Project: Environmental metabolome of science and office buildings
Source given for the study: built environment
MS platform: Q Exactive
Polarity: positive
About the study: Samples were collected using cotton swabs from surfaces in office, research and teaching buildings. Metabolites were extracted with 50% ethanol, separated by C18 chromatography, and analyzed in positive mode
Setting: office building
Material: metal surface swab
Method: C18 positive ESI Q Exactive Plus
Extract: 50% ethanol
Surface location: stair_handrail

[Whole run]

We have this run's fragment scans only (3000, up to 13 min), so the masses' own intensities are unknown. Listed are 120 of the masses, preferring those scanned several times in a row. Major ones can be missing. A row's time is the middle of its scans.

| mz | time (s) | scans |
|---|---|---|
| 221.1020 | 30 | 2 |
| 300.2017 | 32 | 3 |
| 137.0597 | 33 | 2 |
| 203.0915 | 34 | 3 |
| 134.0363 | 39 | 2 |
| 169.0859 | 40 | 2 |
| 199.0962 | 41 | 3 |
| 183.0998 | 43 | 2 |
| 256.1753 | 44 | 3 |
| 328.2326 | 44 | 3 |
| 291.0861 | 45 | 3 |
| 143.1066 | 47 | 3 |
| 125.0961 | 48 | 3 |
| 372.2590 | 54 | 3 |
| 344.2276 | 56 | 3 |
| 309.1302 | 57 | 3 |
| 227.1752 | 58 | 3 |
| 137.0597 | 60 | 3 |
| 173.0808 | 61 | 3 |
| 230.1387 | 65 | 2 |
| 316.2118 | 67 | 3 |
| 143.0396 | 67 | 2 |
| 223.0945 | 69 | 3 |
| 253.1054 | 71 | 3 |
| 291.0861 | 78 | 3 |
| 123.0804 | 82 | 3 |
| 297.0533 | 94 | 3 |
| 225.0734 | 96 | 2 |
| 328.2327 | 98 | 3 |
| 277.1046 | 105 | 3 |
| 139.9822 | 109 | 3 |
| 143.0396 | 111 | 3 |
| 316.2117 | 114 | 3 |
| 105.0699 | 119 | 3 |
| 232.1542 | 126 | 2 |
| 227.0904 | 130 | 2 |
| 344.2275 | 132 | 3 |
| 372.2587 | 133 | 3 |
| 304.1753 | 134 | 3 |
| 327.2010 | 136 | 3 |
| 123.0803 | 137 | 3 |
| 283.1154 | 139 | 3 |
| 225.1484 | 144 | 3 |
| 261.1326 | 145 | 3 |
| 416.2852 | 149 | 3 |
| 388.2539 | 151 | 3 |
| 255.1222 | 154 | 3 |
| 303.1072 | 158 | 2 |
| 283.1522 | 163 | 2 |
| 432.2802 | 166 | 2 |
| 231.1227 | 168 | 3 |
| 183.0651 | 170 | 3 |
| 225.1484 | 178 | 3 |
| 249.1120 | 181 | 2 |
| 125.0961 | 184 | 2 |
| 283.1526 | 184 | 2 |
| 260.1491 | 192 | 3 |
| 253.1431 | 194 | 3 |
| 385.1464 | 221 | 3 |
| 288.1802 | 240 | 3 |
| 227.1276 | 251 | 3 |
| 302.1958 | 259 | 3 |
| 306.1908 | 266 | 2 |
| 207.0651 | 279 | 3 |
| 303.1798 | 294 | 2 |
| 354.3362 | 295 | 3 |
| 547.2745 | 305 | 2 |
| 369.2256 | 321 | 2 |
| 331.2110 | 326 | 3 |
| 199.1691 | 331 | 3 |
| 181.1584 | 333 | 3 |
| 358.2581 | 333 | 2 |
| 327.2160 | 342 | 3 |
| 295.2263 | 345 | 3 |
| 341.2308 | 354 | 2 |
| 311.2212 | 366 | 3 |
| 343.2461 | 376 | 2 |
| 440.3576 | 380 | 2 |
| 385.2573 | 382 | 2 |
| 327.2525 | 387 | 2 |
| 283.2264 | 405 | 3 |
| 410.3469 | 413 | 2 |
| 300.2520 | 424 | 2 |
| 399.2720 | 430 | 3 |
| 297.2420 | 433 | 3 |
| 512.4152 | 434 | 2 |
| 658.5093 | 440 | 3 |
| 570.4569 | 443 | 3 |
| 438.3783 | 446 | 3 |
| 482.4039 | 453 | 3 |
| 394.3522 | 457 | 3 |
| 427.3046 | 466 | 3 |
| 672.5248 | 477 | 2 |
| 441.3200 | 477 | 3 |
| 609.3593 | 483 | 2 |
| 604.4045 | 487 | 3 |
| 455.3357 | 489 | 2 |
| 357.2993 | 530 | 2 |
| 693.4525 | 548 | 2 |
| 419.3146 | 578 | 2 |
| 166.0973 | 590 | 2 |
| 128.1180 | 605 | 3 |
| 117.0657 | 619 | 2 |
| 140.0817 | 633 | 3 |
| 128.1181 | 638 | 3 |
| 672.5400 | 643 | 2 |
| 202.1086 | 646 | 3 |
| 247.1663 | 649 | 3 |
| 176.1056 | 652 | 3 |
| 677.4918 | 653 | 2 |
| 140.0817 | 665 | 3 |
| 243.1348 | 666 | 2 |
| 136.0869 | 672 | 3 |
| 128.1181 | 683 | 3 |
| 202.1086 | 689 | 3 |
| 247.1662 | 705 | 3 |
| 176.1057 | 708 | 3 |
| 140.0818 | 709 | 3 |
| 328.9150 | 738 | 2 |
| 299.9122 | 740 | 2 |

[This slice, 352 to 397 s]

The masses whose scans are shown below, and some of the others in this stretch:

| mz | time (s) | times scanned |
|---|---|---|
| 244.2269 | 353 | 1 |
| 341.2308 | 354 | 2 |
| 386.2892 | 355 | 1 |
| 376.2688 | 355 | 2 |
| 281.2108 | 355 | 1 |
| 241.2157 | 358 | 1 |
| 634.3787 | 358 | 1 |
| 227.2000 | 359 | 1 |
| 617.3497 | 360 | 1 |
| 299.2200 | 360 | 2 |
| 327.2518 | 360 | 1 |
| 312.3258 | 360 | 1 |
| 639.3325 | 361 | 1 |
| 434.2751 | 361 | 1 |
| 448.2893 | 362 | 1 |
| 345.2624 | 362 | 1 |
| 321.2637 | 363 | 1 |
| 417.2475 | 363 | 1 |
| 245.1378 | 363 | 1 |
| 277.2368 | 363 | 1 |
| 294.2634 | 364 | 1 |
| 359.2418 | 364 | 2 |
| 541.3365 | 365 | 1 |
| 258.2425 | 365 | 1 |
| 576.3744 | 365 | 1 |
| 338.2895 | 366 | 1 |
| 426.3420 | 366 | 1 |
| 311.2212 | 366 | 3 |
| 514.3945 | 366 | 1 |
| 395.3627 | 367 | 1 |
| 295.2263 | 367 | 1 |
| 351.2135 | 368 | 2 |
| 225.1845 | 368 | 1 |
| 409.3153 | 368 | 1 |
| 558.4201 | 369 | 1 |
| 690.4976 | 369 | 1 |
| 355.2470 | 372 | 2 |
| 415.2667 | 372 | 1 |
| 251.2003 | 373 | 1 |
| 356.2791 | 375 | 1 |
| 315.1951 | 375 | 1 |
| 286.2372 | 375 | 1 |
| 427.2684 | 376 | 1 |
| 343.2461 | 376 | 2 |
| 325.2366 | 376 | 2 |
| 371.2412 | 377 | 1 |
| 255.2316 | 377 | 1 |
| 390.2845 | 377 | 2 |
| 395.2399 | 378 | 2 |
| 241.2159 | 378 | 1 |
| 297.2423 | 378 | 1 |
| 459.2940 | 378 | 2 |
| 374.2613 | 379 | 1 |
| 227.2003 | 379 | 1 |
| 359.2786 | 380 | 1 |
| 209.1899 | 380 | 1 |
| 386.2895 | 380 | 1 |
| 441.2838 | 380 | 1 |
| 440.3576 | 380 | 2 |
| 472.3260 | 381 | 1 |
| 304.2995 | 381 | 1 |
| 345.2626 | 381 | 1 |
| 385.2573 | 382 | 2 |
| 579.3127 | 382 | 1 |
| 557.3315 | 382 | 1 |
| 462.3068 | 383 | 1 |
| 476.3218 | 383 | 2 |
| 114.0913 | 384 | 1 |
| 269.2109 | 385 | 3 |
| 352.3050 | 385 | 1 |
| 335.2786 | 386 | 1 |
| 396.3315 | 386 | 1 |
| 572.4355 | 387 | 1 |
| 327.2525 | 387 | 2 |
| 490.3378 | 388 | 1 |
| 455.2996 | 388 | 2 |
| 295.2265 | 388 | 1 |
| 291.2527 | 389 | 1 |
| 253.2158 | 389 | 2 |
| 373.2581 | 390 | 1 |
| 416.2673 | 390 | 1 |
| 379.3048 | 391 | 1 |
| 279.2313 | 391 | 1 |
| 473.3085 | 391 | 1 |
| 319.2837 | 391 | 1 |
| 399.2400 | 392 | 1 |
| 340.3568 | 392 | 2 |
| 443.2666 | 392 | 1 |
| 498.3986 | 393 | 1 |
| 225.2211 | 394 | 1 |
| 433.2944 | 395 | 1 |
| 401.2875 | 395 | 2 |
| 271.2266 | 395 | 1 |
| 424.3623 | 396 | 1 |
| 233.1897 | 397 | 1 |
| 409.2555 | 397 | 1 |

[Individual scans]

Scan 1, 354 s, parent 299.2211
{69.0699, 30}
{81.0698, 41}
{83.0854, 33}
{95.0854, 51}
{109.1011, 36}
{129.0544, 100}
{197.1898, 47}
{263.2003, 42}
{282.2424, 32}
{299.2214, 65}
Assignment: Composition C17H31O4+; not identified further. (p = 0.99).
Assigned peaks: 69.0699 C5H9+ | 81.0698 C6H9+ | 83.0854 C6H11+ | 95.0854 C7H11+ | 109.1011 C8H13+ | 129.0544 C6H9O3+ | 197.1898 C13H25O+ | 263.2003 C17H27O2+ | 299.2214 C17H31O4+ precursor

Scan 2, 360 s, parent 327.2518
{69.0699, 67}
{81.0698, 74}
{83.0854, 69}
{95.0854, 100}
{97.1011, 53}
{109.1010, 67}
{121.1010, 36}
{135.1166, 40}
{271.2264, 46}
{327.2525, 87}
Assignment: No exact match. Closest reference: MG 18:1 ([M+H]+ 357.2999), shifted by -30.0470 (-C2H6). 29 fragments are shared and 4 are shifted. So [M+H]+ of C19H34O4. The formula is firmer than the structure.
Assigned peaks: 69.0699 C5H9+ | 81.0698 C6H9+ | 83.0854 C6H11+ | 95.0854 C7H11+ | 97.1011 C7H13+ | 109.1010 C8H13+ | 121.1010 C9H13+ | 135.1166 C10H15+ | 327.2525 C19H35O4+ precursor

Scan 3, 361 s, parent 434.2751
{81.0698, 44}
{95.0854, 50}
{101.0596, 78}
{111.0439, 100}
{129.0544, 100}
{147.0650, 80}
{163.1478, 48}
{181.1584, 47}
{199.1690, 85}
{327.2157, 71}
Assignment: C21H40NO8+; most likely C21H36O8 as [M+NH4]+. No structure assigned. (p = 0.97).
Assigned peaks: 81.0698 C6H9+ | 95.0854 C7H11+ | 101.0596 C5H9O2+ | 111.0439 C6H7O2+ | 129.0544 C6H9O3+ | 147.0650 C6H11O4+ | 163.1478 C12H19+ | 181.1584 C12H21O+ | 199.1690 C12H23O2+ | 327.2157 C18H31O5+

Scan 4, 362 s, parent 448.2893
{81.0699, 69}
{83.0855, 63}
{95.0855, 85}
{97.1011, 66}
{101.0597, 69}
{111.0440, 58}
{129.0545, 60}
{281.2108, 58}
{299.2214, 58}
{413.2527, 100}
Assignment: Best ion formula, uncertain: C22H42NO8+. (p = 0.57).
Assigned peaks: 81.0699 C6H9+ | 83.0855 C6H11+ | 95.0855 C7H11+ | 97.1011 C7H13+ | 101.0597 C5H9O2+ | 111.0440 C6H7O2+ | 129.0545 C6H9O3+ | 281.2108 C17H29O3+ | 299.2214 C17H31O4+ | 413.2527 C22H37O7+

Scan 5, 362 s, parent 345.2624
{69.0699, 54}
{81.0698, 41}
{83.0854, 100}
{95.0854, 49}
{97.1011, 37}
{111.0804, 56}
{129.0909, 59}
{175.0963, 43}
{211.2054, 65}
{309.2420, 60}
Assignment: Composition C19H37O5+; not identified further. This ion alone may not settle the call. (p = 0.93).
Assigned peaks: 69.0699 C5H9+ | 81.0698 C6H9+ | 83.0854 C6H11+ | 95.0854 C7H11+ | 97.1011 C7H13+ | 111.0804 C7H11O+ | 129.0909 C7H13O2+ | 175.0963 C8H15O4+ | 211.2054 C14H27O+ | 309.2420 C19H33O3+

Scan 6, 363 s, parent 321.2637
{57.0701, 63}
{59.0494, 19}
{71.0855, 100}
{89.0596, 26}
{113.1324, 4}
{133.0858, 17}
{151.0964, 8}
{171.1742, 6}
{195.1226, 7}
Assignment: C17H37O5+; most likely C17H36O5 as [M+H]+. No structure assigned. (p = 0.99). Likely class: Organooxygen compounds.
Chance of each structure for C17H36O5 [M+H]+: 2-[2-[2-(2-nonoxyethoxy)ethoxy]ethoxy]ethanol, CCCCCCCCCOCCOCCOCCOCCO 34% | 2-[2-[2-[2-(3-methyloctoxy)ethoxy]ethoxy]ethoxy]ethanol, CCCCCC(C)CCOCCOCCOCCOCCO 4% | 2-[2-[2-[2-(2-methyloctoxy)ethoxy]ethoxy]ethoxy]ethanol, CCCCCCC(C)COCCOCCOCCOCCO 3% | 2-[2-[2-[2-(7-methyloctoxy)ethoxy]ethoxy]ethoxy]ethanol, CC(C)CCCCCCOCCOCCOCCOCCO 3% | something else 56%
Assigned peaks: 57.0701 C4H9+ | 59.0494 C3H7O+ | 71.0855 C5H11+ | 113.1324 C8H17+ | 151.0964 C6H15O4+ | 171.1742 C11H23O+ | 195.1226 C8H19O5+

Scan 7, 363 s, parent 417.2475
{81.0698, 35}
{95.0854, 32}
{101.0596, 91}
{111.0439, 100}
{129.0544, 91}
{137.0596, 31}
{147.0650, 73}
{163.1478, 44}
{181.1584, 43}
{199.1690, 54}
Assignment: Comes out with scan 3, and the two masses fit one molecule, C21H36O8, as [M+NH4]+ there and [M+H]+ here. The ion is then C21H37O8+.
Assigned peaks: 81.0698 C6H9+ | 95.0854 C7H11+ | 101.0596 C5H9O2+ | 111.0439 C6H7O2+ | 129.0544 C6H9O3+ | 137.0596 C8H9O2+ | 147.0650 C6H11O4+ | 163.1478 C12H19+ | 181.1584 C12H21O+ | 199.1690 C12H23O2+

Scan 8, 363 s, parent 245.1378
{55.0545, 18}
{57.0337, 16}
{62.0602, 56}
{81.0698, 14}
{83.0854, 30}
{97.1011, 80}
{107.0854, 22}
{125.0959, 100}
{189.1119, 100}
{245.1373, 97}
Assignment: Composition C12H21O5+; not identified further. (p = 0.97).
Assigned peaks: 55.0545 C4H7+ | 57.0337 C3H5O+ | 81.0698 C6H9+ | 83.0854 C6H11+ | 97.1011 C7H13+ | 107.0854 C8H11+ | 125.0959 C8H13O+ | 189.1119 C9H17O4+ | 245.1373 C12H21O5+ precursor

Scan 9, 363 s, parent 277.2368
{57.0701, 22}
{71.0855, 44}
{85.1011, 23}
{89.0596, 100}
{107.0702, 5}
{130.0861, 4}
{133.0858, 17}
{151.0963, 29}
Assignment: Composition C15H33O4+; not identified further. (p = 1.00). Likely class: Organooxygen compounds.
Assigned peaks: 57.0701 C4H9+ | 71.0855 C5H11+ | 85.1011 C6H13+ | 107.0702 C4H11O3+ | 151.0963 C6H15O4+

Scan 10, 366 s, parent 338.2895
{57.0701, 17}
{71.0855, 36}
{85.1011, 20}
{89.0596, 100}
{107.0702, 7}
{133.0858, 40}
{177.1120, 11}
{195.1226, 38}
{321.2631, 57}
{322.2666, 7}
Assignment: Appears at about the same time as scan 6, and together they fit one molecule, C17H36O5, as [M+H]+ there and [M+NH4]+ here. So this ion is probably C17H40NO5+.
Chance of each structure for C17H36O5 [M+NH4]+: 2-[2-[2-(2-nonoxyethoxy)ethoxy]ethoxy]ethanol, CCCCCCCCCOCCOCCOCCOCCO 29% | 2-[2-[2-[2-(7-methyloctoxy)ethoxy]ethoxy]ethoxy]ethanol, CC(C)CCCCCCOCCOCCOCCOCCO 18% | 2-[2-[2-[2-(6-methyloctoxy)ethoxy]ethoxy]ethoxy]ethanol, CCC(C)CCCCCOCCOCCOCCOCCO 9% | something else 44%
Assigned peaks: 57.0701 C4H9+ | 71.0855 C5H11+ | 85.1011 C6H13+ | 107.0702 C4H11O3+ | 195.1226 C8H19O5+ | 321.2631 C17H37O5+

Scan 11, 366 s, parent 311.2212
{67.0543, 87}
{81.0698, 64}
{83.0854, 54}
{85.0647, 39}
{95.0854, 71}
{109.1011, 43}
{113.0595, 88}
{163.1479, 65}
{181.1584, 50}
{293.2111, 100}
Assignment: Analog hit: FA 18:2;O | [M+H]+ | delta +13.9793 | +O -H2. 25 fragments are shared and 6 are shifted. That gives C18H30O4 ([M+H]+). Treat the relationship as a lead only.
Assigned peaks: 67.0543 C5H7+ | 81.0698 C6H9+ | 83.0854 C6H11+ | 85.0647 C5H9O+ | 95.0854 C7H11+ | 109.1011 C8H13+ | 113.0595 C6H9O2+ | 163.1479 C12H19+ | 293.2111 C18H29O3+

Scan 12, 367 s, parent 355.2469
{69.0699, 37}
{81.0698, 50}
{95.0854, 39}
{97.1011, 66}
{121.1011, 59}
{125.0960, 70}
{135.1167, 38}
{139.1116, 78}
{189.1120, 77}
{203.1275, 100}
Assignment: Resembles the [M+H]+ spectrum of FA 18:2;O (m/z 297.2424); the precursor differs by +C2H2O2. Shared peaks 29, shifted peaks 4. Formula C20H34O5, [M+H]+. The scaffold is a hypothesis.
Assigned peaks: 69.0699 C5H9+ | 81.0698 C6H9+ | 95.0854 C7H11+ | 97.1011 C7H13+ | 121.1011 C9H13+ | 125.0960 C8H13O+ | 135.1167 C10H15+ | 139.1116 C9H15O+ | 189.1120 C9H17O4+

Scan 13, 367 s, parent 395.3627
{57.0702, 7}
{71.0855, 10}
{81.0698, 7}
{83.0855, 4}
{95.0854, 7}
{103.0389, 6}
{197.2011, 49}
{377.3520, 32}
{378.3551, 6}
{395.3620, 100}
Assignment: Best ion formula, uncertain: C24H47N2O2+. (p = 0.83).
Assigned peaks: 57.0702 C4H9+ | 71.0855 C5H11+ | 81.0698 C6H9+ | 83.0855 C6H11+ | 95.0854 C7H11+ | 197.2011 C12H25N2+ | 377.3520 C24H45N2O+ | 395.3620 C24H47N2O2+ precursor

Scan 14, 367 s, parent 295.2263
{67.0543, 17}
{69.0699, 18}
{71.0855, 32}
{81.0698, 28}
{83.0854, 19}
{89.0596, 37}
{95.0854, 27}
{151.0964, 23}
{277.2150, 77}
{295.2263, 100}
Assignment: C18H31O3+; most likely C18H30O3 as [M+H]+. No structure assigned. (p = 0.72).
Assigned peaks: 67.0543 C5H7+ | 69.0699 C5H9+ | 71.0855 C5H11+ | 81.0698 C6H9+ | 83.0854 C6H11+ | 95.0854 C7H11+ | 277.2150 C18H29O2+ | 295.2263 C18H31O3+ precursor

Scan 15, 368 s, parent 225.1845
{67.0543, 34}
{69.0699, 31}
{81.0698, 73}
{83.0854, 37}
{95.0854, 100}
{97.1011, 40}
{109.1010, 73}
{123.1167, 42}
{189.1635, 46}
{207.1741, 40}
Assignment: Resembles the [M+H]+ spectrum of FA 16:1 (m/z 255.2319); the precursor differs by -C2H6. 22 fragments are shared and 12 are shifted. That gives C14H24O2 ([M+H]+). Treat the relationship as a lead only.
Assigned peaks: 67.0543 C5H7+ | 69.0699 C5H9+ | 81.0698 C6H9+ | 83.0854 C6H11+ | 95.0854 C7H11+ | 97.1011 C7H13+ | 109.1010 C8H13+ | 123.1167 C9H15+ | 189.1635 C14H21+ | 207.1741 C14H23O+

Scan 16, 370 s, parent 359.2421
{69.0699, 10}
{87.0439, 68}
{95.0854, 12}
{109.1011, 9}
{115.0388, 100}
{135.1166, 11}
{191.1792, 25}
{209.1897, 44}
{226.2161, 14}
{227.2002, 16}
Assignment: C19H35O6+; most likely C19H34O6 as [M+H]+. No structure assigned. (p = 0.93).
Assigned peaks: 69.0699 C5H9+ | 87.0439 C4H7O2+ | 95.0854 C7H11+ | 109.1011 C8H13+ | 115.0388 C5H7O3+ | 135.1166 C10H15+ | 191.1792 C14H23+ | 209.1897 C14H25O+ | 227.2002 C14H27O2+

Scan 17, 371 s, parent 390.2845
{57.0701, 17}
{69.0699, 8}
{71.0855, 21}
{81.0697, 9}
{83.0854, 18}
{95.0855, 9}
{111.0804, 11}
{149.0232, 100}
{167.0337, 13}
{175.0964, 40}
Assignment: C20H40NO6+; most likely C20H36O6 as [M+NH4]+. No structure assigned. (p = 0.99). Likely class: Fatty Acyls.
Assigned peaks: 57.0701 C4H9+ | 69.0699 C5H9+ | 71.0855 C5H11+ | 81.0697 C6H9+ | 83.0854 C6H11+ | 95.0855 C7H11+ | 111.0804 C7H11O+ | 149.0232 C8H5O3+ | 167.0337 C8H7O4+ | 175.0964 C8H15O4+

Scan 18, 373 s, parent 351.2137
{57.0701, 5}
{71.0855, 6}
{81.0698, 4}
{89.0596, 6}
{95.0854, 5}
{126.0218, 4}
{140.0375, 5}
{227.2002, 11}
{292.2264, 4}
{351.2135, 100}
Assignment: Best ion formula, uncertain: C18H32NaO5+. A better scan would help confirm this. (p = 0.79).
Assigned peaks: 57.0701 C4H9+ | 71.0855 C5H11+ | 81.0698 C6H9+ | 95.0854 C7H11+ | 227.2002 C14H27O2+ | 351.2135 C18H32NaO5+ precursor

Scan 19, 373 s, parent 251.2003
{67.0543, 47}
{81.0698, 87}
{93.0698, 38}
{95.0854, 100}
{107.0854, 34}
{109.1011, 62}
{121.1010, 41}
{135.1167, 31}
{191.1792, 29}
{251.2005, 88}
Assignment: Composition C16H27O2+; not identified further. (p = 1.00). Likely class: Fatty Acyls.
Assigned peaks: 67.0543 C5H7+ | 81.0698 C6H9+ | 93.0698 C7H9+ | 95.0854 C7H11+ | 107.0854 C8H11+ | 109.1011 C8H13+ | 121.1010 C9H13+ | 135.1167 C10H15+ | 191.1792 C14H23+ | 251.2005 C16H27O2+ precursor

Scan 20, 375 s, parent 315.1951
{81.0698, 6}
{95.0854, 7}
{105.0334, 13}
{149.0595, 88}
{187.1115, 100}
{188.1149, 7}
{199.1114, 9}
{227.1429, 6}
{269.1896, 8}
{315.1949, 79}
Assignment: Composition C20H27O3+; not identified further. (p = 1.00). Likely class: Prenol lipids.
Assigned peaks: 81.0698 C6H9+ | 95.0854 C7H11+ | 105.0334 C7H5O+ | 149.0595 C9H9O2+ | 187.1115 C13H15O+ | 199.1114 C14H15O+ | 227.1429 C16H19O+ | 269.1896 C19H25O+ | 315.1949 C20H27O3+ precursor

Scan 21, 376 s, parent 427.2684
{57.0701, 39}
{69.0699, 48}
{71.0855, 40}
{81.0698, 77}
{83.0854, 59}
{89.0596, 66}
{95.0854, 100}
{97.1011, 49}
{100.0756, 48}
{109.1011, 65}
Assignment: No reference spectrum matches. No confident formula. Fragments with one fitting formula: 109.1011 C8H13+, 100.0756 C5H10NO+, 97.1011 C7H13+, 95.0854 C7H11+, 89.0596 C4H9O2+, 83.0854 C6H11+, 81.0698 C6H9+, 71.0855 C5H11+, 69.0699 C5H9+, 57.0701 C4H9+.

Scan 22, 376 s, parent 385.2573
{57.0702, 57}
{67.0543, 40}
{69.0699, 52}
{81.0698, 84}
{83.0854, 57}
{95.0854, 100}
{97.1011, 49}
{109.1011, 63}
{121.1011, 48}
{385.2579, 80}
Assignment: Best ion formula, uncertain: C21H37O6+. This ion alone may not settle the call. (p = 0.52).
Assigned peaks: 57.0702 C4H9+ | 67.0543 C5H7+ | 69.0699 C5H9+ | 81.0698 C6H9+ | 83.0854 C6H11+ | 95.0854 C7H11+ | 97.1011 C7H13+ | 109.1011 C8H13+ | 121.1011 C9H13+ | 385.2579 C21H37O6+ precursor

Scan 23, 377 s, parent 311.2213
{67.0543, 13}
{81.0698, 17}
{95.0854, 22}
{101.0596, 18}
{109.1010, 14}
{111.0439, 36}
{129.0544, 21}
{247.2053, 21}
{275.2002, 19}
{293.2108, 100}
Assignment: Composition C18H31O4+; not identified further. (p = 1.00).
Assigned peaks: 67.0543 C5H7+ | 81.0698 C6H9+ | 95.0854 C7H11+ | 101.0596 C5H9O2+ | 109.1010 C8H13+ | 111.0439 C6H7O2+ | 129.0544 C6H9O3+ | 247.2053 C17H27O+ | 275.2002 C18H27O2+ | 293.2108 C18H29O3+

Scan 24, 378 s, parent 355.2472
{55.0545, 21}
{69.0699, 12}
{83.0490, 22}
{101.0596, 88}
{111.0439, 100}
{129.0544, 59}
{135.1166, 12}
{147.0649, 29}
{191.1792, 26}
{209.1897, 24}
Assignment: Elutes with scan 17, and the two masses fit one molecule, C20H36O6, as [M+NH4]+ there and [M+H-H2O]+ here. So this ion is probably C20H35O5+.
Assigned peaks: 55.0545 C4H7+ | 69.0699 C5H9+ | 83.0490 C5H7O+ | 101.0596 C5H9O2+ | 111.0439 C6H7O2+ | 129.0544 C6H9O3+ | 135.1166 C10H15+ | 147.0649 C6H11O4+ | 191.1792 C14H23+ | 209.1897 C14H25O+

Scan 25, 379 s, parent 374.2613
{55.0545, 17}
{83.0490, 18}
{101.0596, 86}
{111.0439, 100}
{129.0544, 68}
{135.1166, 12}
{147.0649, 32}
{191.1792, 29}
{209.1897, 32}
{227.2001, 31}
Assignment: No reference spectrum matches. No confident formula. Fragments with one fitting formula: 135.1166 C10H15+, 129.0544 C6H9O3+, 111.0439 C6H7O2+, 101.0596 C5H9O2+, 83.0490 C5H7O+, 55.0545 C4H7+.

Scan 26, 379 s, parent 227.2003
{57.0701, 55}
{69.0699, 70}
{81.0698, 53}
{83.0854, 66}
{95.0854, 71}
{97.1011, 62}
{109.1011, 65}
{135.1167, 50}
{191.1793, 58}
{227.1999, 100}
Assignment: Composition C14H27O2+; not identified further. (p = 1.00).
Assigned peaks: 57.0701 C4H9+ | 69.0699 C5H9+ | 81.0698 C6H9+ | 83.0854 C6H11+ | 95.0854 C7H11+ | 97.1011 C7H13+ | 109.1011 C8H13+ | 191.1793 C14H23+ | 227.1999 C14H27O2+ precursor

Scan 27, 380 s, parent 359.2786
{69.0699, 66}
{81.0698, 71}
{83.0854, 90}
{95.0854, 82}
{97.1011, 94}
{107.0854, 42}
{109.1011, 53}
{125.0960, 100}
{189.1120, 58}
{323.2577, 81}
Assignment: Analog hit: Methyl 12-hydroxyoctadecanoate | CCCCCCC(O)CCCCCCCCCCC(=O)OC | [M+H]+ | delta +43.9898 | +CO2. 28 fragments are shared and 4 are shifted. Formula C20H38O5, [M+H]+. The link is tentative.
Assigned peaks: 69.0699 C5H9+ | 81.0698 C6H9+ | 83.0854 C6H11+ | 95.0854 C7H11+ | 97.1011 C7H13+ | 107.0854 C8H11+ | 109.1011 C8H13+ | 125.0960 C8H13O+

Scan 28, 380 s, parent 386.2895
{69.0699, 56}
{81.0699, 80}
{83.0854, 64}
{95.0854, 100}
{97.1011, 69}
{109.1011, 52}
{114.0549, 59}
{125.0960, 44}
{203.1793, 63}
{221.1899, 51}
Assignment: C21H40NO5+; most likely C21H39NO5 as [M+H]+. No structure assigned. (p = 0.84).
Assigned peaks: 69.0699 C5H9+ | 81.0699 C6H9+ | 83.0854 C6H11+ | 95.0854 C7H11+ | 97.1011 C7H13+ | 109.1011 C8H13+ | 114.0549 C5H8NO2+ | 125.0960 C8H13O+ | 203.1793 C15H23+ | 221.1899 C15H25O+

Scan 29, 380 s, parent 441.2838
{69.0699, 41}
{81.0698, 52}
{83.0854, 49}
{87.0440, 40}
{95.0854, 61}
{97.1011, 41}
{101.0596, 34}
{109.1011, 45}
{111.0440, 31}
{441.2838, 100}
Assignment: Best ion formula, uncertain: C24H41O7+. This ion alone may not settle the call. (p = 0.77).
Assigned peaks: 69.0699 C5H9+ | 81.0698 C6H9+ | 83.0854 C6H11+ | 87.0440 C4H7O2+ | 95.0854 C7H11+ | 97.1011 C7H13+ | 101.0596 C5H9O2+ | 109.1011 C8H13+ | 111.0440 C6H7O2+ | 441.2838 C24H41O7+ precursor

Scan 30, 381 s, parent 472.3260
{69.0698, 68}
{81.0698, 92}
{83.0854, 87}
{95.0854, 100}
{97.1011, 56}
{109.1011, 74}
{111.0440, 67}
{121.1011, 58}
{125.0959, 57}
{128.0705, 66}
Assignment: Best ion formula, uncertain: C25H46NO7+. A better scan would help confirm this. (p = 0.84).
Assigned peaks: 69.0698 C5H9+ | 81.0698 C6H9+ | 83.0854 C6H11+ | 95.0854 C7H11+ | 97.1011 C7H13+ | 109.1011 C8H13+ | 111.0440 C6H7O2+ | 121.1011 C9H13+ | 125.0959 C8H13O+

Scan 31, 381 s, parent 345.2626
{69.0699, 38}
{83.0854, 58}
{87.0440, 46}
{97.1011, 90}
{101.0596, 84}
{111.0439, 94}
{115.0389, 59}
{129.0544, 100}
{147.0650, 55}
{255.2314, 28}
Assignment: C19H37O5+; most likely C19H36O5 as [M+H]+. No structure assigned. (p = 0.92).
Assigned peaks: 69.0699 C5H9+ | 83.0854 C6H11+ | 87.0440 C4H7O2+ | 97.1011 C7H13+ | 101.0596 C5H9O2+ | 111.0439 C6H7O2+ | 115.0389 C5H7O3+ | 129.0544 C6H9O3+ | 147.0650 C6H11O4+ | 255.2314 C16H31O2+

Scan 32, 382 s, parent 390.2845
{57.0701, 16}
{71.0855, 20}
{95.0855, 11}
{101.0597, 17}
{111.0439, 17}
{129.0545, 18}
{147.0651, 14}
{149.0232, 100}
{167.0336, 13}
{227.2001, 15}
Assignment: Best ion formula, uncertain: C20H40NO6+. (p = 0.61).
Assigned peaks: 57.0701 C4H9+ | 71.0855 C5H11+ | 95.0855 C7H11+ | 101.0597 C5H9O2+ | 111.0439 C6H7O2+ | 129.0545 C6H9O3+ | 147.0651 C6H11O4+ | 149.0232 C8H5O3+ | 167.0336 C8H7O4+ | 227.2001 C14H27O2+

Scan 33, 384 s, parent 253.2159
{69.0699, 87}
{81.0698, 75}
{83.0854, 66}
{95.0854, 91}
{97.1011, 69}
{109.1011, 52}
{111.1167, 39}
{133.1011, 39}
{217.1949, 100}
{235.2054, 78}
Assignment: Composition C16H29O2+; not identified further. (p = 1.00). Likely class: Fatty Acyls.
Assigned peaks: 69.0699 C5H9+ | 81.0698 C6H9+ | 83.0854 C6H11+ | 95.0854 C7H11+ | 97.1011 C7H13+ | 109.1011 C8H13+ | 111.1167 C8H15+ | 133.1011 C10H13+ | 217.1949 C16H25+ | 235.2054 C16H27O+

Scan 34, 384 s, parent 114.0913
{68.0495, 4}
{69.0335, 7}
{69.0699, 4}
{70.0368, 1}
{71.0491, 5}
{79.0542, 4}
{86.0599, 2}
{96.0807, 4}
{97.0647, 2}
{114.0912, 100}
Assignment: Composition C6H12NO+; not identified further. (p = 1.00).
Assigned peaks: 68.0495 C4H6N+ | 69.0335 C4H5O+ | 69.0699 C5H9+ | 71.0491 C4H7O+ | 79.0542 C6H7+ | 86.0599 C4H8NO+ | 96.0807 C6H10N+ | 97.0647 C6H9O+ | 114.0912 C6H12NO+ precursor

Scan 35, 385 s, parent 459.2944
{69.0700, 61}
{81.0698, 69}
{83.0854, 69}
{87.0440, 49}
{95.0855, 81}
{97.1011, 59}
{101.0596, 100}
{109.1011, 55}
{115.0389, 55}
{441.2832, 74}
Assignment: C24H43O8+; most likely C24H42O8 as [M+H]+. No structure assigned. (p = 0.81).
Chance of each structure for C24H42O8 [M+H]+: 6-[12-(5-carboxypentanoyloxy)dodecoxy]-6-oxohexanoic acid, O=C(O)CCCCC(=O)OCCCCCCCCCCCCOC(=O)CCCCC(=O)O 18% | something else 82%
Assigned peaks: 69.0700 C5H9+ | 81.0698 C6H9+ | 83.0854 C6H11+ | 87.0440 C4H7O2+ | 95.0855 C7H11+ | 97.1011 C7H13+ | 101.0596 C5H9O2+ | 109.1011 C8H13+ | 115.0389 C5H7O3+ | 441.2832 C24H41O7+

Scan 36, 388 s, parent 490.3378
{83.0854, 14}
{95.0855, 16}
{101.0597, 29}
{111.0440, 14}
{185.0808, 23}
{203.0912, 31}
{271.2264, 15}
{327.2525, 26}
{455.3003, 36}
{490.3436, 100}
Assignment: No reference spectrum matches. Candidate ion formulas, none certain: C25H48NO8+, score 0.54. Under C25H48NO8+: fragment formulas: 455.3003 C25H43O7+, 327.2525 C19H35O4+, 271.2264 C16H31O3+, 203.0912 C9H15O5+, 185.0808 C9H13O4+, 111.0440 C6H7O2+, 101.0597 C5H9O2+, 95.0855 C7H11+, 83.0854 C6H11+. Losses from the precursor: H2O + NH3 to 455.3003.

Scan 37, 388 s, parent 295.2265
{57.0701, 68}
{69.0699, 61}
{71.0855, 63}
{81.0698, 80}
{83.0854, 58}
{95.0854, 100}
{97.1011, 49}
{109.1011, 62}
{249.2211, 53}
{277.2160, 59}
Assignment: Composition C18H31O3+; not identified further. (p = 1.00).
Assigned peaks: 57.0701 C4H9+ | 69.0699 C5H9+ | 71.0855 C5H11+ | 81.0698 C6H9+ | 83.0854 C6H11+ | 95.0854 C7H11+ | 97.1011 C7H13+ | 109.1011 C8H13+ | 249.2211 C17H29O+ | 277.2160 C18H29O2+

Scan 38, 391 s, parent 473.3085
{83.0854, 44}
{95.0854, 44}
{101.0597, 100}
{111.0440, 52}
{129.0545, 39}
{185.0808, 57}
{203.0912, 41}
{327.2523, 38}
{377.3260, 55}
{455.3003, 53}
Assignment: Composition C25H45O8+; not identified further. (p = 0.98).
Assigned peaks: 83.0854 C6H11+ | 95.0854 C7H11+ | 101.0597 C5H9O2+ | 111.0440 C6H7O2+ | 129.0545 C6H9O3+ | 185.0808 C9H13O4+ | 203.0912 C9H15O5+ | 327.2523 C19H35O4+ | 455.3003 C25H43O7+

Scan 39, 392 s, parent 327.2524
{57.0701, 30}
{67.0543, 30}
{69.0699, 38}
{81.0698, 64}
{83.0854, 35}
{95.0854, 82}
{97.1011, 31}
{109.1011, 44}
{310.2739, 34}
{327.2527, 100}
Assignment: Composition C19H35O4+; not identified further. (p = 1.00).
Assigned peaks: 57.0701 C4H9+ | 67.0543 C5H7+ | 69.0699 C5H9+ | 81.0698 C6H9+ | 83.0854 C6H11+ | 95.0854 C7H11+ | 97.1011 C7H13+ | 109.1011 C8H13+ | 327.2527 C19H35O4+ precursor

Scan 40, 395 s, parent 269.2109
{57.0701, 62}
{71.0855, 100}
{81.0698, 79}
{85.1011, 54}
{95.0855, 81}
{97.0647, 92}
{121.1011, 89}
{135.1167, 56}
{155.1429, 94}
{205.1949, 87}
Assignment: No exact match. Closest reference: 8-hydroxy-8-(3-octyloxiran-2-yl)octanoic acid, CCCCCCCCC1OC1C(O)CCCCCCC(=O)O ([M+H-H2O]+ 297.2424), shifted by -28.0313 (-C2H4). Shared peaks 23, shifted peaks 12. Ion formula C16H29O3+. The link is tentative.
Assigned peaks: 57.0701 C4H9+ | 71.0855 C5H11+ | 81.0698 C6H9+ | 85.1011 C6H13+ | 95.0855 C7H11+ | 97.0647 C6H9O+ | 121.1011 C9H13+ | 135.1167 C10H15+ | 155.1429 C10H19O+ | 205.1949 C15H25+

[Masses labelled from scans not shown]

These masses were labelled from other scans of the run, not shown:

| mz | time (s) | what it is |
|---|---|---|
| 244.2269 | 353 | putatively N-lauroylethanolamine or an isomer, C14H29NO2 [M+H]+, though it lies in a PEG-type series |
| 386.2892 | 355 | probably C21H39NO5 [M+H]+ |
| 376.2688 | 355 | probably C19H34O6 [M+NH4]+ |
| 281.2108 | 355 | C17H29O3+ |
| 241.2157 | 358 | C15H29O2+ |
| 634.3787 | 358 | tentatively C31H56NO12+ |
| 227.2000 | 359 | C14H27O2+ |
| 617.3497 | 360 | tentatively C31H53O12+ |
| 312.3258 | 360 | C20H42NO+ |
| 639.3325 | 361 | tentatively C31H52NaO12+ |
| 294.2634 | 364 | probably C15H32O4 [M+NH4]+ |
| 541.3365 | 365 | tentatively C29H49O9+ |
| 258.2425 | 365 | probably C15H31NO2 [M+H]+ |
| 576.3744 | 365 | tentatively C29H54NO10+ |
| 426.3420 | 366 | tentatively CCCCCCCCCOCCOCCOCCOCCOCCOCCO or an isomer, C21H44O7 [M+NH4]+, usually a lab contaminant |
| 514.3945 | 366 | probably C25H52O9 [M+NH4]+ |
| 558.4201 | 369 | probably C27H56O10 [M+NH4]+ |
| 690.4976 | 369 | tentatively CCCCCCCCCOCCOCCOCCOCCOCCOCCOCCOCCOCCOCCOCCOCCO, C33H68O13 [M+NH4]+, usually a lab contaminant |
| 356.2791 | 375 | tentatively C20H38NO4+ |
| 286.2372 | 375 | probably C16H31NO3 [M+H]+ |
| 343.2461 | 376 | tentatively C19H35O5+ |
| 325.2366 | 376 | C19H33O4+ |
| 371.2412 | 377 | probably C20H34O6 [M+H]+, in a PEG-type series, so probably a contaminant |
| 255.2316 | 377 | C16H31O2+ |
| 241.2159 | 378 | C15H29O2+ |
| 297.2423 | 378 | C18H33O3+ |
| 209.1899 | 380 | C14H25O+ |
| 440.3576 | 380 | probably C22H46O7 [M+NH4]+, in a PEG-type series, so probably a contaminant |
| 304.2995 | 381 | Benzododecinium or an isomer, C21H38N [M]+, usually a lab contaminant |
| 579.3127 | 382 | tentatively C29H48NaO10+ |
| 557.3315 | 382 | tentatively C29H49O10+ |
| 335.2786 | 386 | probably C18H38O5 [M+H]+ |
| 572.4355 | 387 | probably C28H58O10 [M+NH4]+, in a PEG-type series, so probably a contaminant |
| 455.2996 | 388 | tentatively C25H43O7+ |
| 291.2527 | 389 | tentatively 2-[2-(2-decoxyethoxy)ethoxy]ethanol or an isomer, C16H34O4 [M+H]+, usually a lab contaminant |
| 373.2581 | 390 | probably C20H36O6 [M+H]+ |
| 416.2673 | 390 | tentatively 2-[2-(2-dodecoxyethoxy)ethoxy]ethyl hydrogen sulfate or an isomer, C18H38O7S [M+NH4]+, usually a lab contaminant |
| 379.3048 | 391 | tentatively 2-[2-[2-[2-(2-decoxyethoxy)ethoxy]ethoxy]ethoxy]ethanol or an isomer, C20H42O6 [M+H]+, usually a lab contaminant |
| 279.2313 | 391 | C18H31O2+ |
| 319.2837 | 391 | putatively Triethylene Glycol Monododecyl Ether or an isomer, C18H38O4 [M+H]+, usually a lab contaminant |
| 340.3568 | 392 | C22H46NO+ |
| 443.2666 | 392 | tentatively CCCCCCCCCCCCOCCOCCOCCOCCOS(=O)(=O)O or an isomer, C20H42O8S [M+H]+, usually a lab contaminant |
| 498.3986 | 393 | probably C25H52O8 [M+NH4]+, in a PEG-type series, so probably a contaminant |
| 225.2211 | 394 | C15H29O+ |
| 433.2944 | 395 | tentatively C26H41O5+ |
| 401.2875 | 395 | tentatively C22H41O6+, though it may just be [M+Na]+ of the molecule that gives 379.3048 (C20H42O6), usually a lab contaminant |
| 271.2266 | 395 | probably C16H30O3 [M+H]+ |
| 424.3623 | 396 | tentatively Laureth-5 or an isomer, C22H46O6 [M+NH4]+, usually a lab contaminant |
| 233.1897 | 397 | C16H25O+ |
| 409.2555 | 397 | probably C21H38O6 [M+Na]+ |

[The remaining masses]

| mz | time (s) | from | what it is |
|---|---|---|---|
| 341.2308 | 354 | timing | probably [M+H-H2O]+ of the molecule that gives 376.2688 (C19H34O6) |
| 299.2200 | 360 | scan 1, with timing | C17H31O4+, though it may just be [M+Na]+ of the molecule that gives 294.2634 (C15H32O4) |
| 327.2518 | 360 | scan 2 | probably C19H34O4 [M+H]+ |
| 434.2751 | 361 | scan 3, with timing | probably [M+NH4]+ of the molecule that gives 417.2475 (C21H36O8) |
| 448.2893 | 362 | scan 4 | tentatively C22H42NO8+ |
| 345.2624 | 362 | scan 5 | probably C19H37O5+ |
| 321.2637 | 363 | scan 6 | probably C17H36O5 [M+H]+ |
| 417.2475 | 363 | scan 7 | probably C21H36O8 [M+H]+ |
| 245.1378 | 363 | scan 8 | C12H21O5+ |
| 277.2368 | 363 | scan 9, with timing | probably [M+H]+ of the molecule that gives 294.2634 (C15H32O4) |
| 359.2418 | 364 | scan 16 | probably C19H34O6 [M+H]+ |
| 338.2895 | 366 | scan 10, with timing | probably [M+NH4]+ of the molecule that gives 321.2637 (C17H36O5) |
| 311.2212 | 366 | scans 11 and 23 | probably C18H30O4 [M+H]+ |
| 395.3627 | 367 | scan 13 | tentatively C24H47N2O2+ |
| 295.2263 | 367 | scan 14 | probably C18H30O3 [M+H]+ |
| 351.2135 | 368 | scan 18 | tentatively C18H32NaO5+ |
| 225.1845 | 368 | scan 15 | probably C14H24O2 [M+H]+ |
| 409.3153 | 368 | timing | probably [M+H]+ of the molecule that gives 426.3420 (tentatively CCCCCCCCCOCCOCCOCCOCCOCCOCCO or an isomer), usually a lab contaminant |
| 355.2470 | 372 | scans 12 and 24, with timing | probably [M+H-H2O]+ of the molecule that gives 390.2845 (C20H36O6) |
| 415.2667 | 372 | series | probably a PEG-type polymer or detergent, in a series with steps of C2H4O |
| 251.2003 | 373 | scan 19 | C16H27O2+ |
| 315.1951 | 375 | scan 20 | C20H27O3+ |
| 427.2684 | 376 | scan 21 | no label |
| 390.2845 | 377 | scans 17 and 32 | probably C20H36O6 [M+NH4]+ |
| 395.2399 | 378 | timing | probably [M+Na]+ of the molecule that gives 390.2845 (C20H36O6) |
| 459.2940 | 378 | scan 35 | probably C24H42O8 [M+H]+, in a PEG-type series, so probably a contaminant |
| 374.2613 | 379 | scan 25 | no label |
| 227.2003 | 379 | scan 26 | C14H27O2+ |
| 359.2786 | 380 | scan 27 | probably C20H38O5 [M+H]+ |
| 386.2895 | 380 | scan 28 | probably C21H39NO5 [M+H]+ |
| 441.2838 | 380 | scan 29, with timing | probably [M+H-H2O]+ of the molecule that gives 459.2940 (C24H42O8), in a PEG-type series, so probably a contaminant |
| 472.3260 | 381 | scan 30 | tentatively C25H46NO7+ |
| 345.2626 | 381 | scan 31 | probably C19H36O5 [M+H]+ |
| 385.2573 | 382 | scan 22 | tentatively C21H37O6+ |
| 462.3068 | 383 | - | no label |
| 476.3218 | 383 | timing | probably [M+NH4]+ of the molecule that gives 459.2940 (C24H42O8), in a PEG-type series, so probably a contaminant |
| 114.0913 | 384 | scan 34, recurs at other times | C6H12NO+ (perhaps background, or a peak's tail) |
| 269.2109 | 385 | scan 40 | C16H29O3+ |
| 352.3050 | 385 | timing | probably [M+NH4]+ of the molecule that gives 335.2786 (C18H38O5) |
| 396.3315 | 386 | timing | probably [M+NH4]+ of the molecule that gives 379.3048 (C20H42O6), usually a lab contaminant |
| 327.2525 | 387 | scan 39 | C19H35O4+ |
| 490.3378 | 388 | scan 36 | no label |
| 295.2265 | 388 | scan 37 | C18H31O3+ |
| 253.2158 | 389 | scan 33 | C16H29O2+ |
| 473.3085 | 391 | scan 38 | C25H45O8+ |
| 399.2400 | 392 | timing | probably [M+H]+ of the molecule that gives 416.2673 (C18H38O7S), usually a lab contaminant |

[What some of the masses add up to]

- At 355 s, 2 masses probably come from one molecule, C19H34O6: 376.2688 [M+NH4]+ and 341.2308 [M+H-H2O]+.
- At 363 s, 2 masses probably come from one molecule, C17H36O5: 321.2637 [M+H]+ and 338.2895 [M+NH4]+.
- At 363 s, 2 masses probably come from one molecule, C21H36O8: 417.2475 [M+H]+ and 434.2751 [M+NH4]+.
- At 364 s, 2 masses probably come from one molecule, C15H32O4: 294.2634 [M+NH4]+ and 277.2368 [M+H]+.
- At 366 s, 2 masses probably come from one molecule, tentatively CCCCCCCCCOCCOCCOCCOCCOCCOCCO or an isomer (C21H44O7), usually a lab contaminant: 426.3420 [M+NH4]+ and 409.3153 [M+H]+.
- At 377 s, 3 masses probably come from one molecule, C20H36O6: 390.2845 [M+NH4]+, 395.2399 [M+Na]+ and 355.2470 [M+H-H2O]+.
- At 378 s, 3 masses probably come from one molecule, C24H42O8, in a PEG-type series, so probably a contaminant: 459.2940 [M+H]+, 476.3218 [M+NH4]+ and 441.2838 [M+H-H2O]+.
- At 386 s, 2 masses probably come from one molecule, C18H38O5: 335.2786 [M+H]+ and 352.3050 [M+NH4]+.
- At 390 s, 2 masses probably come from one molecule, tentatively 2-[2-(2-dodecoxyethoxy)ethoxy]ethyl hydrogen sulfate or an isomer (C18H38O7S), usually a lab contaminant: 416.2673 [M+NH4]+ and 399.2400 [M+H]+.
- At 391 s, 2 masses probably come from one molecule, tentatively 2-[2-[2-[2-(2-decoxyethoxy)ethoxy]ethoxy]ethoxy]ethanol or an isomer (C20H42O6), usually a lab contaminant: 379.3048 [M+H]+ and 396.3315 [M+NH4]+.